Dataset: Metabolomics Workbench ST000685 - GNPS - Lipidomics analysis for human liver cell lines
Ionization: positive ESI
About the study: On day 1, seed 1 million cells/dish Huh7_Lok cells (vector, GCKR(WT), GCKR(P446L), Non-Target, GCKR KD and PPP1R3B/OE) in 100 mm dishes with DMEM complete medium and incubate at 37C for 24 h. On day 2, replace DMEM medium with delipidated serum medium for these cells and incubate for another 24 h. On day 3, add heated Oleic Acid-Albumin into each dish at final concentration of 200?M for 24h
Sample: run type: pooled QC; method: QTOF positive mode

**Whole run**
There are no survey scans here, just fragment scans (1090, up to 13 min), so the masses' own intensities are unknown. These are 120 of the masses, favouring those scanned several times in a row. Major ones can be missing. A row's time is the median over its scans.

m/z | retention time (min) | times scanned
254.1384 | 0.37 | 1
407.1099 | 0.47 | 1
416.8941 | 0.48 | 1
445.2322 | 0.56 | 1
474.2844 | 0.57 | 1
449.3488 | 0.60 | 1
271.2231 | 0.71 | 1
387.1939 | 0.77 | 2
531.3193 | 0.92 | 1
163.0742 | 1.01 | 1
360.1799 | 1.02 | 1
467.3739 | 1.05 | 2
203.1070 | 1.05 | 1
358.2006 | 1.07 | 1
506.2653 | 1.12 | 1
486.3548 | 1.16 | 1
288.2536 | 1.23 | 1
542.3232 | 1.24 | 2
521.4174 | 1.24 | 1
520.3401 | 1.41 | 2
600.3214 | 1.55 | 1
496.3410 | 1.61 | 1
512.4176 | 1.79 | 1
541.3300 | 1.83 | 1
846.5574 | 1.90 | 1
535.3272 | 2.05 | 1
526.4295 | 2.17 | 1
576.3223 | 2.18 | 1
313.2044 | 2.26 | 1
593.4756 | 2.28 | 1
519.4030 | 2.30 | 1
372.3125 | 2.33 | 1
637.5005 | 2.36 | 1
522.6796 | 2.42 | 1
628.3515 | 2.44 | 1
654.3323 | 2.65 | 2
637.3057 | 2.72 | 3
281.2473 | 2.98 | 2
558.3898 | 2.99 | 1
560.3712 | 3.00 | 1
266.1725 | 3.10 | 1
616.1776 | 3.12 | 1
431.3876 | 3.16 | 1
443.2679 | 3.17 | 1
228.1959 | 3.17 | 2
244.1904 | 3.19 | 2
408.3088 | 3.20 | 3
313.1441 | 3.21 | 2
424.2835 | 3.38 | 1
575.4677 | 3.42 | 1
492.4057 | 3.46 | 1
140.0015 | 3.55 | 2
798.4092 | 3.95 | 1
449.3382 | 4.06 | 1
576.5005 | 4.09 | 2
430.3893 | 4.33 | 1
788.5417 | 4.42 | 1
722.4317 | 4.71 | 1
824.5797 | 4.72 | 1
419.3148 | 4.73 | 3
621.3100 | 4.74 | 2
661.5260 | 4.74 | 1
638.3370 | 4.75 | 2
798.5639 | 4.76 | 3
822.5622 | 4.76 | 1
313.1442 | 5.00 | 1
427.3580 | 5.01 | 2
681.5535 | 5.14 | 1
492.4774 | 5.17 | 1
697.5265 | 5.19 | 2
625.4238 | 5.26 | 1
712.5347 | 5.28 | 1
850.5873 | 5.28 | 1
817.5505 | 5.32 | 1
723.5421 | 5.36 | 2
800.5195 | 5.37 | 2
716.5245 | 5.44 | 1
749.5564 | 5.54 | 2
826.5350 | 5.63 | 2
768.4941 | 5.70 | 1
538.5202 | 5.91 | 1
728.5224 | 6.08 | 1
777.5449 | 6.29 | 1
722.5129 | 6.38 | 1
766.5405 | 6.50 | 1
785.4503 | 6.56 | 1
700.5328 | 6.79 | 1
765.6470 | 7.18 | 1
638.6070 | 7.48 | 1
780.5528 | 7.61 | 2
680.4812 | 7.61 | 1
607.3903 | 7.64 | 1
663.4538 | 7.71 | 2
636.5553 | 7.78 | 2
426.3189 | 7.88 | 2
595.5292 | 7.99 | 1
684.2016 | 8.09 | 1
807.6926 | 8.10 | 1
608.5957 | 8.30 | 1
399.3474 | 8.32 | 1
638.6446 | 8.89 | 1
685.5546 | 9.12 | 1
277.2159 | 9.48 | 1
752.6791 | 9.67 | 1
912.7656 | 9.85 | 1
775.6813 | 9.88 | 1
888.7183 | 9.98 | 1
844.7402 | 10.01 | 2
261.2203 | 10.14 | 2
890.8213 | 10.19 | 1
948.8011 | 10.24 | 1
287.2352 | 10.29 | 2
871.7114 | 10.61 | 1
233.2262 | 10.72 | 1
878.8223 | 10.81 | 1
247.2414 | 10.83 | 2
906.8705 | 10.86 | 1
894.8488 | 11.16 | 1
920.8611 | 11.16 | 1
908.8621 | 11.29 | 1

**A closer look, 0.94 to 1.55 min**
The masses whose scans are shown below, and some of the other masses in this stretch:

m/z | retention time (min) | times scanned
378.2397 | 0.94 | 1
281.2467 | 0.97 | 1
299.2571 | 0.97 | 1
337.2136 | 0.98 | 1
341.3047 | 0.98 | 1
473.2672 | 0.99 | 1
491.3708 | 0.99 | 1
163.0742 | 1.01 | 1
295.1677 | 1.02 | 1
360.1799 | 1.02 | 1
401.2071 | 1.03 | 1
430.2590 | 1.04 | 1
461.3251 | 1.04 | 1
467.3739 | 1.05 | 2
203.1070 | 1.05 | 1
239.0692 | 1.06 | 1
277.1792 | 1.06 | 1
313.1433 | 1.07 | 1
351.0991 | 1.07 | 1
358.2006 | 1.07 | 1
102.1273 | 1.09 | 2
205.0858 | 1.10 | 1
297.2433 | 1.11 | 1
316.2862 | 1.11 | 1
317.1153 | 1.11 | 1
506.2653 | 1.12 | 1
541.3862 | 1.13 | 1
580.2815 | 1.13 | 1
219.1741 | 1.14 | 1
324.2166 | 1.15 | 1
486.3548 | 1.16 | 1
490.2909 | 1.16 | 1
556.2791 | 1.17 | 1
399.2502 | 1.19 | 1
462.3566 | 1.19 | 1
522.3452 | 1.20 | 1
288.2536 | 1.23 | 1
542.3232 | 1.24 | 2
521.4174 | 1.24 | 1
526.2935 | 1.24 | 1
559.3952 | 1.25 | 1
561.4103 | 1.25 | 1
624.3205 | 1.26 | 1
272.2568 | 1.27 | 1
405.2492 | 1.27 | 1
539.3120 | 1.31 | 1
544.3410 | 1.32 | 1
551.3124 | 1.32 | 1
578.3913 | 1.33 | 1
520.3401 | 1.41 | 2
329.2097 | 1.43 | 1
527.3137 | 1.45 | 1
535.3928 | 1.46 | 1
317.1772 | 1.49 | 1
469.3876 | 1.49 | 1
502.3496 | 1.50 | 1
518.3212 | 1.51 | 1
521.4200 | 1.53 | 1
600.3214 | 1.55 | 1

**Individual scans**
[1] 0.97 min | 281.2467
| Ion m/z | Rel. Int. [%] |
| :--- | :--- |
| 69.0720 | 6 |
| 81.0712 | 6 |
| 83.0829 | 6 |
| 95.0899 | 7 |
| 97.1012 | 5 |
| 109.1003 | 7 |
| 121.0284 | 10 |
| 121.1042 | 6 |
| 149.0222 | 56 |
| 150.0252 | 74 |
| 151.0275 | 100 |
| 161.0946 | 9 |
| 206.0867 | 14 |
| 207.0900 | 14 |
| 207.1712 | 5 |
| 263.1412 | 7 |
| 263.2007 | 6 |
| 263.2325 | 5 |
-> Small ions: 109.1003 C8H13+, 97.1012 C7H13+.

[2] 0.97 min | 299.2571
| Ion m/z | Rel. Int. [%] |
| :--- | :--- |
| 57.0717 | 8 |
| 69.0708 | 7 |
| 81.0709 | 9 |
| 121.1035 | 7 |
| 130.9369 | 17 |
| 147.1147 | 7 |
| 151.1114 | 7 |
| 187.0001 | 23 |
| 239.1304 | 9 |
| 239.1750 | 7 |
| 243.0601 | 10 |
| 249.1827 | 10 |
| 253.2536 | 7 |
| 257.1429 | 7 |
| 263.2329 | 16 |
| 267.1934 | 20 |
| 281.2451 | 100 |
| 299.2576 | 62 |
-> Composition C18H35O3+; not identified further. A better scan would help confirm this. Confidence 0.98.
Assigned peaks: 299.2576 = precursor | 281.2451 = C18H33O2+ (loss of H2O) | 253.2536 = C17H33O+ (loss of CH2O2) | 151.1114 = C10H15O+ | 69.0708 = C5H9+

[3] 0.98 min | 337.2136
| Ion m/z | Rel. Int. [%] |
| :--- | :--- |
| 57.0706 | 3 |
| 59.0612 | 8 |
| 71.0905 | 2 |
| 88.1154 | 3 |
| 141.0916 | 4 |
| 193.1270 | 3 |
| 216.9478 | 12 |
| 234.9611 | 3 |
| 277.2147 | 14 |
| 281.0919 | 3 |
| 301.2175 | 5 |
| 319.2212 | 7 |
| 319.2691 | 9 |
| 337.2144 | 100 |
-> Small ions: 141.0916 C8H13O2+, 59.0612 C2H7N2+, 57.0706 C4H9+.

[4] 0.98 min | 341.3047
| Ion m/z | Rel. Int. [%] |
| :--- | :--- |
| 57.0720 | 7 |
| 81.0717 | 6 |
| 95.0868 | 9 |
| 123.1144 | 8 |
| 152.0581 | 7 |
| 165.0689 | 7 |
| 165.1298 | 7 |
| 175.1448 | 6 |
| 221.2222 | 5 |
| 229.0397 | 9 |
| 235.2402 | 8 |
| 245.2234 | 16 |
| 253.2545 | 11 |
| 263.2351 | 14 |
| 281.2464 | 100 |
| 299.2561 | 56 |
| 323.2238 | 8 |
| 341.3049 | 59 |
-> Tentative formulas, best first: C21H41O3+, score 0.61. If C21H41O3+: fragment formulas: 299.2561 C18H35O3+, 281.2464 C18H33O2+, 263.2351 C18H31O+, 235.2402 C17H31+. Precursor loses C3H6 to 299.2561.

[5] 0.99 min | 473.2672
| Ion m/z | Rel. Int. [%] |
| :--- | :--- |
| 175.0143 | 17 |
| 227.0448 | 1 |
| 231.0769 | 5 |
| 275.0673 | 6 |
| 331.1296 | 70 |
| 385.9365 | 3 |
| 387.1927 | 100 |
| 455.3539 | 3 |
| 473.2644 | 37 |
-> Tentative formulas, best first: C24H42O7P+, score 0.38.

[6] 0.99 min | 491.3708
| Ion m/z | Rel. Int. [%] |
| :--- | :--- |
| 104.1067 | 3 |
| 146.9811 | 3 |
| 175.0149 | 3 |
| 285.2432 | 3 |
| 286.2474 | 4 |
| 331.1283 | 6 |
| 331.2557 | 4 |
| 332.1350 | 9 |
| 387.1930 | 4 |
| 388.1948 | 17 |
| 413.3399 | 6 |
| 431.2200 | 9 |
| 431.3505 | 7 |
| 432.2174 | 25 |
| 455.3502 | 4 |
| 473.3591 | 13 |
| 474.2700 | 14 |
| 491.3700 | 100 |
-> Precursor loses H2O to 473.3591, 2 H2O to 455.3502. Small ions: 104.1067 C5H14NO+.

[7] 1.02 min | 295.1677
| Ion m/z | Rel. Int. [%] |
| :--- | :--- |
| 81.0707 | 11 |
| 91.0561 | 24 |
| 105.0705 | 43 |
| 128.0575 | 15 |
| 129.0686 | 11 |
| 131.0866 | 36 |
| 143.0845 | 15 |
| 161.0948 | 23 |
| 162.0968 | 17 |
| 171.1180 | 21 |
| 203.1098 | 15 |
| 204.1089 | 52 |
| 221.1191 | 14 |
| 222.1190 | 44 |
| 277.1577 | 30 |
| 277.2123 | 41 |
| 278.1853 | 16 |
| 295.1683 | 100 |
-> Small ions: 143.0845 C11H11+, 105.0705 C8H9+, 81.0707 C6H9+.

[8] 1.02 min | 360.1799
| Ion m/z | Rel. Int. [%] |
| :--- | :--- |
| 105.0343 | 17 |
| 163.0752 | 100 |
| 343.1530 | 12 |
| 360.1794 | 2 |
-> [M+NH4]+ of C20H22O5; a weak lead is Di(propylene glycol) dibenzoate, CC(COCC(C)OC(=O)c1ccccc1)OC(=O)c1ccccc1 or something close to it. Confidence 0.64.
Chance of each structure for C20H22O5 [M+NH4]+: Di(propylene glycol) dibenzoate, CC(COCC(C)OC(=O)c1ccccc1)OC(=O)c1ccccc1, p=0.29 | 2-(2-benzoyloxypropoxy)propyl benzoate, CC(COC(=O)c1ccccc1)OCC(C)OC(=O)c1ccccc1, p=0.10 | 2-(1-benzoyloxypropan-2-yloxy)propyl benzoate, CC(COC(=O)c1ccccc1)OC(C)COC(=O)c1ccccc1, p=0.08 | 3-(3-benzoyloxypropoxy)propyl benzoate, O=C(OCCCOCCCOC(=O)c1ccccc1)c1ccccc1, p=0.07 | not listed, p=0.46
Assigned peaks: 360.1794 = precursor | 343.1530 = C20H23O5+ (loss of NH3) | 163.0752 = C10H11O2+ | 105.0343 = C7H5O+

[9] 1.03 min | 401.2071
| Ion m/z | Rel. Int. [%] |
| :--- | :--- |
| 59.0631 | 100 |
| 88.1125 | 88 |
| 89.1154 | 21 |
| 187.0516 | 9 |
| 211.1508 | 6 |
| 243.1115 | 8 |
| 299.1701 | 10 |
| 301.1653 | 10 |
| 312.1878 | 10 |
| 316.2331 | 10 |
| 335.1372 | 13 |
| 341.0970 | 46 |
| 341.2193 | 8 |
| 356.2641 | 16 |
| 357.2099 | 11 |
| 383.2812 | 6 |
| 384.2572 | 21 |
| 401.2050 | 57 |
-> Composition C22H29N2O5+; not identified further. This ion alone may not settle the call.

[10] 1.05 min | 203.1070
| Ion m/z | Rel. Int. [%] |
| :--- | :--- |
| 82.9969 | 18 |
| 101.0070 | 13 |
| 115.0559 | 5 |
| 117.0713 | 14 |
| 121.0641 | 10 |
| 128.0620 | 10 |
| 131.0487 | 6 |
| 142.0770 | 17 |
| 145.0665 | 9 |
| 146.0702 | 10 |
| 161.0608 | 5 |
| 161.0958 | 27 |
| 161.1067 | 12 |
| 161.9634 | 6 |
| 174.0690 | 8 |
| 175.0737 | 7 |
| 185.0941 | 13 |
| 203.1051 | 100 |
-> Composition C13H15O2+; not identified further.

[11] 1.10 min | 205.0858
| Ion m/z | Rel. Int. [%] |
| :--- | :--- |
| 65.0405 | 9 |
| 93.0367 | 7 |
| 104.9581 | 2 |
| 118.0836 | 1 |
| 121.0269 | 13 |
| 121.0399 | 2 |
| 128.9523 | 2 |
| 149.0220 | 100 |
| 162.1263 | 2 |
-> Composition C12H13O3+; not identified further. A better scan would help confirm this. Confidence 0.96.
Assigned peaks: 149.0220 = C8H5O3+ (loss of C4H8)

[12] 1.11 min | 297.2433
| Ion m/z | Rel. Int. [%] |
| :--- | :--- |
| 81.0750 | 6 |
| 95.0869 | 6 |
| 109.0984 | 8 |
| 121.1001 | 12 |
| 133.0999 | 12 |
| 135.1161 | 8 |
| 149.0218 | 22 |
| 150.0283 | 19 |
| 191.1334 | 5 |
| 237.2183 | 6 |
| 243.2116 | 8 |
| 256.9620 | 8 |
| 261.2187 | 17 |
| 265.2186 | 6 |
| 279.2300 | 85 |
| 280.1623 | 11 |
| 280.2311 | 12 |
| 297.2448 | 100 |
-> Tentative formulas, best first: C18H33O3+, score 0.94. If C18H33O3+: fragment formulas: 279.2300 C18H31O2+, 243.2116 C18H27+, 135.1161 C10H15+, 133.0999 C10H13+, 121.1001 C9H13+.

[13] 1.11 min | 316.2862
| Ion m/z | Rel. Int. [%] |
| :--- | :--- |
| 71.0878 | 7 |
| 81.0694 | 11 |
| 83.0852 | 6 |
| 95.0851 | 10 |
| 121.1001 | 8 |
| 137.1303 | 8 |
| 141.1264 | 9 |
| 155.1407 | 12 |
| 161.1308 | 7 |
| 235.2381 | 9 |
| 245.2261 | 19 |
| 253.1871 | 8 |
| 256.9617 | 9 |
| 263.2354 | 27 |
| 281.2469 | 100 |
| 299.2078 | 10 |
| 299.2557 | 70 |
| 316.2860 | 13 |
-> Likely formula C18H34O3 ([M+NH4]+, ion C18H38NO3+). Confidence 0.96.
Chance of each structure for C18H34O3 [M+NH4]+: 10-Oxooctadecanoic acid, CCCCCCCCC(=O)CCCCCCCCC(=O)O, p=0.19 | FA 18:1+1O, CCCCCCCCC1OC1CCCCCCCC(=O)O, p=0.13 | 9-Oxooctadecanoic acid, CCCCCCCCCC(=O)CCCCCCCC(=O)O, p=0.10 | 8-oxo-octadecanoic acid, CCCCCCCCCCC(=O)CCCCCCC(=O)O, p=0.03 | 12-Oxooctadecanoic acid, CCCCCCC(=O)CCCCCCCCCCC(=O)O, p=0.03 | not listed, p=0.52
Assigned peaks: 316.2860 = precursor | 299.2557 = C18H35O3+ (loss of NH3) | 281.2469 = C18H33O2+ (loss of H2O + NH3) | 263.2354 = C18H31O+ (loss of 2 H2O + NH3) | 245.2261 = C18H29+ | 141.1264 = C9H17O+ | 121.1001 = C9H13+ | 95.0851 = C7H11+ | 83.0852 = C6H11+ | 81.0694 = C6H9+

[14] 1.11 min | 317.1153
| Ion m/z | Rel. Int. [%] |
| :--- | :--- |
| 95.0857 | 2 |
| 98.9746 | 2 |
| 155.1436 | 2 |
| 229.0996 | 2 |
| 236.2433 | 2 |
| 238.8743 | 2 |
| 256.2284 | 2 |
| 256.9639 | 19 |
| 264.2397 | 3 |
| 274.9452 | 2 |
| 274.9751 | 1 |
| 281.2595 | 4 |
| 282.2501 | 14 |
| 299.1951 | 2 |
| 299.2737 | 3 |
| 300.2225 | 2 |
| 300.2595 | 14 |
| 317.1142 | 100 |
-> Small ions: 155.1436 C10H19O+, 95.0857 C7H11+.

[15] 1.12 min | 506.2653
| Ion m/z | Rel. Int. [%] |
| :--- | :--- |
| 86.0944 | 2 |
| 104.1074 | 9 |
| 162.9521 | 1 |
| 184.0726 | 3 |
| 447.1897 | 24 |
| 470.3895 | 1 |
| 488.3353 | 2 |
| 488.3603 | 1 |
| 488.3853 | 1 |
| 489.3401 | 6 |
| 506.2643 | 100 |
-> Probably LPC 14:0, C22H46NO7P, as [M+K]+. Confidence 0.88.
Assigned peaks: 506.2643 = precursor | 447.1897 = C19H37KO7P+ (loss of C3H9N) | 104.1074 = C5H14NO+

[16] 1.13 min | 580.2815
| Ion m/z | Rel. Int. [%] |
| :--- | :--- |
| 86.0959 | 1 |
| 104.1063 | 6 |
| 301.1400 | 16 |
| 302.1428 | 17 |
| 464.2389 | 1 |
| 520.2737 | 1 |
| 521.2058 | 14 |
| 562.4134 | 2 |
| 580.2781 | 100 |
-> Precursor loses C3H9N to 521.2058. Small ions: 104.1063 C5H14NO+. Possible markers: 104.1063 (choline).

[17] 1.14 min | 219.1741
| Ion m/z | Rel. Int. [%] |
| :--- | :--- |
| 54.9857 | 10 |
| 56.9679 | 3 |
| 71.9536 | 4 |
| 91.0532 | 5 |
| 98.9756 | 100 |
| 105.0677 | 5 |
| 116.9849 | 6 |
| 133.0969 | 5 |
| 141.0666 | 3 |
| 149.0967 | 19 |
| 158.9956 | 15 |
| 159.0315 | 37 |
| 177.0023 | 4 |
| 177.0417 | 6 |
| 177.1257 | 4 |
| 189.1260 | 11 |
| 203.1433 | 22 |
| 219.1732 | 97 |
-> Ion formula probably C15H23O+. The call may need more than this one scan. Some main peaks are unassigned, so the spectrum may be mixed.

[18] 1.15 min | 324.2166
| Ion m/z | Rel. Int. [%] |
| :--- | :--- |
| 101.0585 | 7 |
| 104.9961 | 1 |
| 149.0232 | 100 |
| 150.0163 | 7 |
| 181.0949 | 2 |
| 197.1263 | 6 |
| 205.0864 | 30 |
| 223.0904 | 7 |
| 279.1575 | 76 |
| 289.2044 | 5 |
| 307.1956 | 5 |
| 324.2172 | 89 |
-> Tentative formulas, best first: C18H30NO4+, score 0.60. If C18H30NO4+: assigned product ions: 279.1575 C16H23O4+, 149.0232 C8H5O3+, 101.0585 C5H9O2+. Precursor loses C2H7N to 279.1575.

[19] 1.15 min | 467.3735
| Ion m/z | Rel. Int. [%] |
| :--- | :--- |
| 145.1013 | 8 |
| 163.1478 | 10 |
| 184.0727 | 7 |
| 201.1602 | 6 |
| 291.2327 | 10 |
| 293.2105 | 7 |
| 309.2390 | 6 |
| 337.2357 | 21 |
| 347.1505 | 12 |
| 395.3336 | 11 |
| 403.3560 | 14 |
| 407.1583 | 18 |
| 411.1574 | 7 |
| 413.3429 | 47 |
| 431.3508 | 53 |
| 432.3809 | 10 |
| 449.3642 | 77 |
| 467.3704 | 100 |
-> Likely formula C28H50O5 ([M+H]+, ion C28H51O5+). Confidence 0.71.
Chance of each structure for C28H50O5 [M+H]+: CC(C)C(C)CCC(C)C1CC(O)C2C3C(O)C(O)C4(O)CC(O)CCC4(C)C3CCC12C, p=0.07 | CC(CCC(C)C(C)(O)CO)C1CCC2C3CC(O)C4(O)CC(O)CCC4(C)C3CCC12C, p=0.04 | not listed, p=0.89
Assigned peaks: 467.3704 = precursor | 449.3642 = C28H49O4+ (loss of H2O) | 431.3508 = C28H47O3+ (loss of 2 H2O) | 413.3429 = C28H45O2+ (loss of 3 H2O) | 403.3560 = C27H47O2+ (loss of CH2O2 + H2O) | 337.2357 = C20H33O4+ | 293.2105 = C18H29O3+ | 291.2327 = C19H31O2+ | 163.1478 = C12H19+ | 145.1013 = C11H13+

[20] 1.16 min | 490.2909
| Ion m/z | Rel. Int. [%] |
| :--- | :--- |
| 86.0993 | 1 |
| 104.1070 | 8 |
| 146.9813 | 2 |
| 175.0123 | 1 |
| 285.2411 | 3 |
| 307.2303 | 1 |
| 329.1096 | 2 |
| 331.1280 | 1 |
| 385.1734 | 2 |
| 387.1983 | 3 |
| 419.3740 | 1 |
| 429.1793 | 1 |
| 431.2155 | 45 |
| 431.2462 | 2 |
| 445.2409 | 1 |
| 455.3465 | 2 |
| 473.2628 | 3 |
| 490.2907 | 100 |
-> Comes out with scan 15, and the two masses fit one molecule, C22H46NO7P, as [M+K]+ there and [M+Na]+ here. A weak lead: LPC 14:0, C22H46NO7P, [M+Na]+. Confidence 0.51.
Assigned peaks: 490.2907 = precursor | 473.2628 = C22H43NaO7P+ (loss of NH3) | 431.2155 = C19H37NaO7P+ (loss of C3H9N) | 285.2411 = C17H33O3+ | 104.1070 = C5H14NO+

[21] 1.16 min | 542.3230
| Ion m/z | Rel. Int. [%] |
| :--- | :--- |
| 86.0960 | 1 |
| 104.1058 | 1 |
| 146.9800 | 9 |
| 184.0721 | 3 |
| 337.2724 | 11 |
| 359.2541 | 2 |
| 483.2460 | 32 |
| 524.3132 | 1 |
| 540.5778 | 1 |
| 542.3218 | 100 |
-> Likely formula C26H50NO7P ([M+Na]+, ion C26H50NNaO7P+). Confidence 0.96.
Assigned peaks: 542.3218 = precursor | 483.2460 = C23H41NaO7P+ (loss of C3H9N) | 359.2541 = C21H36NaO3+

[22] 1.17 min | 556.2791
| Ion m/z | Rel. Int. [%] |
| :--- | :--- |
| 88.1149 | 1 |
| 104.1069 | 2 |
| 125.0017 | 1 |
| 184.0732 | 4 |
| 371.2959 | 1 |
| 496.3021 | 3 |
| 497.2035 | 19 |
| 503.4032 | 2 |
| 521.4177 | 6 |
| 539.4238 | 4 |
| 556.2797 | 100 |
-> Precursor loses C3H9N to 497.2035. Small ions: 104.1069 C5H14NO+.

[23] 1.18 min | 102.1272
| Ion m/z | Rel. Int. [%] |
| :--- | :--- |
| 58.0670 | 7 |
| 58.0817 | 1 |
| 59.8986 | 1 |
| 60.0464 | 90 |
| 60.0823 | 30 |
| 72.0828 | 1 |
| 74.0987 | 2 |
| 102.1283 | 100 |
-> Ion formula probably C6H16N+.

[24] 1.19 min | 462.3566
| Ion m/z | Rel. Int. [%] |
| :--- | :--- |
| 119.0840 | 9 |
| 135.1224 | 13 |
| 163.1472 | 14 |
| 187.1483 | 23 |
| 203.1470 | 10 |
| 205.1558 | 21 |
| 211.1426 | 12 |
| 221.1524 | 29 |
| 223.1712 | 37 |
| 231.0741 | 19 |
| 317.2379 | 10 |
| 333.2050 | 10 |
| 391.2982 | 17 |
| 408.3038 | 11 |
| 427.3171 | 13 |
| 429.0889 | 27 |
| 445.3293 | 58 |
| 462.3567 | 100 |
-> Precursor loses NH3 to 445.3293, H2O + NH3 to 427.3171. Small ions: 163.1472 C12H19+.

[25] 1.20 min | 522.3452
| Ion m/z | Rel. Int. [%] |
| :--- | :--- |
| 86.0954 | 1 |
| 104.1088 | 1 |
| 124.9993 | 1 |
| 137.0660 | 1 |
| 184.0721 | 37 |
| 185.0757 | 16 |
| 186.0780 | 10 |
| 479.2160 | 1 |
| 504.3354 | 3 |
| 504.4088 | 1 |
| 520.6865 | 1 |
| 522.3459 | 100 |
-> A weak lead: LPC 18:2, C26H50NO7P, [M+H]+. What was isolated is the M+2 isotope of that ion. Confidence 0.51.

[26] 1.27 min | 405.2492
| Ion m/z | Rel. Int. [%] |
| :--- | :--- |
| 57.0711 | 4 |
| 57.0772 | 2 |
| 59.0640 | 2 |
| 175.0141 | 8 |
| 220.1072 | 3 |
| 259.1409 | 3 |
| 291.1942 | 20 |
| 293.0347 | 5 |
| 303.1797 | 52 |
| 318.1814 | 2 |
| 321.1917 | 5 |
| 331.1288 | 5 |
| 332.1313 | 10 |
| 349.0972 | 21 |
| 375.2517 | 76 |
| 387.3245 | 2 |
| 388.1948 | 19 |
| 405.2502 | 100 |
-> Likely formula C21H32N4O4 ([M+H]+, ion C21H33N4O4+).

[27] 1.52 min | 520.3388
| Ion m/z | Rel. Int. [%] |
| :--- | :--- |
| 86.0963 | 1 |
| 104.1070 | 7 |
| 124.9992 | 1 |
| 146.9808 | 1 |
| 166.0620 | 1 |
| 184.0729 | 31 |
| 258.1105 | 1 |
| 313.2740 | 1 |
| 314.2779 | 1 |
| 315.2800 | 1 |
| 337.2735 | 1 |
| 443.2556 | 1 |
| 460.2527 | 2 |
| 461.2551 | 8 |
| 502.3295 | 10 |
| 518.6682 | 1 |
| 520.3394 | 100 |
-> A weak lead: LPC 18:2, C26H50NO7P, [M+H]+. Confidence 0.57.
Assigned peaks: 520.3394 = precursor | 502.3295 = C26H49NO6P+ (loss of H2O) | 184.0729 = C5H15NO4P+ | 124.9992 = C2H6O4P+ | 104.1070 = C5H14NO+ | 86.0963 = C5H12N+

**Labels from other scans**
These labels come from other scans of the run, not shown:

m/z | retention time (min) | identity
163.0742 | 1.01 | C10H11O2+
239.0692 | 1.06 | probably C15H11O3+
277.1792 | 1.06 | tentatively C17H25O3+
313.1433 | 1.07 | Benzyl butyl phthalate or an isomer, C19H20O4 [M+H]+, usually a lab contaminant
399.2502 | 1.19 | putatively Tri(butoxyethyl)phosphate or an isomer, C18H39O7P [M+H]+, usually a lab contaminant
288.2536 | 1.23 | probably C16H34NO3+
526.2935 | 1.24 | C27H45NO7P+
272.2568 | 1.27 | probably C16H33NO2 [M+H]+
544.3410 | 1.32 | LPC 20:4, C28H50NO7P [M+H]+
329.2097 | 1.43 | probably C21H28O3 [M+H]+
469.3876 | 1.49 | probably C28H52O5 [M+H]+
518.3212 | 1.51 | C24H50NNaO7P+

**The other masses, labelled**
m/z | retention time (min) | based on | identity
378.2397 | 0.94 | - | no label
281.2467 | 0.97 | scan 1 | no label
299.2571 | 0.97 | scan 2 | probably C18H35O3+
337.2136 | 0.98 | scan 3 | no label
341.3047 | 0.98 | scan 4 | no label
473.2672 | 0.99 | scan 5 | no label
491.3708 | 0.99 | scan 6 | no label
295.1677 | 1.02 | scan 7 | no label
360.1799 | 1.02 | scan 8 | tentatively Di(propylene glycol) dibenzoate or an isomer, C20H22O5 [M+NH4]+, usually a lab contaminant
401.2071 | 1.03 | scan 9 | probably C22H29N2O5+
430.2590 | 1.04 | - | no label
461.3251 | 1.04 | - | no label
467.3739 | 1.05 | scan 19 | probably C28H50O5 [M+H]+
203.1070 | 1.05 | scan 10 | probably C13H15O2+
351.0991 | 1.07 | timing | probably [M+K]+ of the molecule that gives 313.1433 (Benzyl butyl phthalate or an isomer), usually a lab contaminant
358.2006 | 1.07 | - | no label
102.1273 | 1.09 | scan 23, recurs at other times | tentatively C6H16N+ (perhaps background, or a peak's tail)
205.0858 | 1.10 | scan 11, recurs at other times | probably C12H13O3+ (perhaps background, or a peak's tail)
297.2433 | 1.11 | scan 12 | no label
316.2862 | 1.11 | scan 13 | probably C18H34O3 [M+NH4]+
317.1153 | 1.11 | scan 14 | no label
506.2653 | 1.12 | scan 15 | likely LPC 14:0, C22H46NO7P [M+K]+
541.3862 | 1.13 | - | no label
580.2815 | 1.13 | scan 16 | no label
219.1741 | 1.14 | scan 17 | tentatively C15H23O+ (the spectrum may be mixed)
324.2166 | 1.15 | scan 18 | no label
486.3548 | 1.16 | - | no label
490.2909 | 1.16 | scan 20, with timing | probably [M+Na]+ of the molecule that gives 506.2653 (likely LPC 14:0)
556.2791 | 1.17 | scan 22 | no label
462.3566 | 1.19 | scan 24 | no label
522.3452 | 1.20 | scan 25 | perhaps an isotope peak of C26H51NO7P+
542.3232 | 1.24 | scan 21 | probably C26H50NO7P [M+Na]+
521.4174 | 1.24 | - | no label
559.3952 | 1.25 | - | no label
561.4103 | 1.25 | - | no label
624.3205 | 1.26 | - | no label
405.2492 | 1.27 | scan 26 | probably C21H32N4O4 [M+H]+
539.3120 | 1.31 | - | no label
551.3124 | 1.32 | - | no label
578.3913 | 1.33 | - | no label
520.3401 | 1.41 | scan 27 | tentatively LPC 18:2, C26H50NO7P [M+H]+
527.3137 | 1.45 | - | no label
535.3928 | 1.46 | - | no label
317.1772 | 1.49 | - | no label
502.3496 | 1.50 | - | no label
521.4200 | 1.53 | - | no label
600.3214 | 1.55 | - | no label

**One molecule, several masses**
- At 1.07 min, 2 masses probably come from one molecule, Benzyl butyl phthalate or an isomer (C19H20O4), usually a lab contaminant: 313.1433 [M+H]+ and 351.0991 [M+K]+.
- At 1.12 min, 2 masses probably come from one molecule, likely LPC 14:0 (C22H46NO7P): 506.2653 [M+K]+ and 490.2909 [M+Na]+.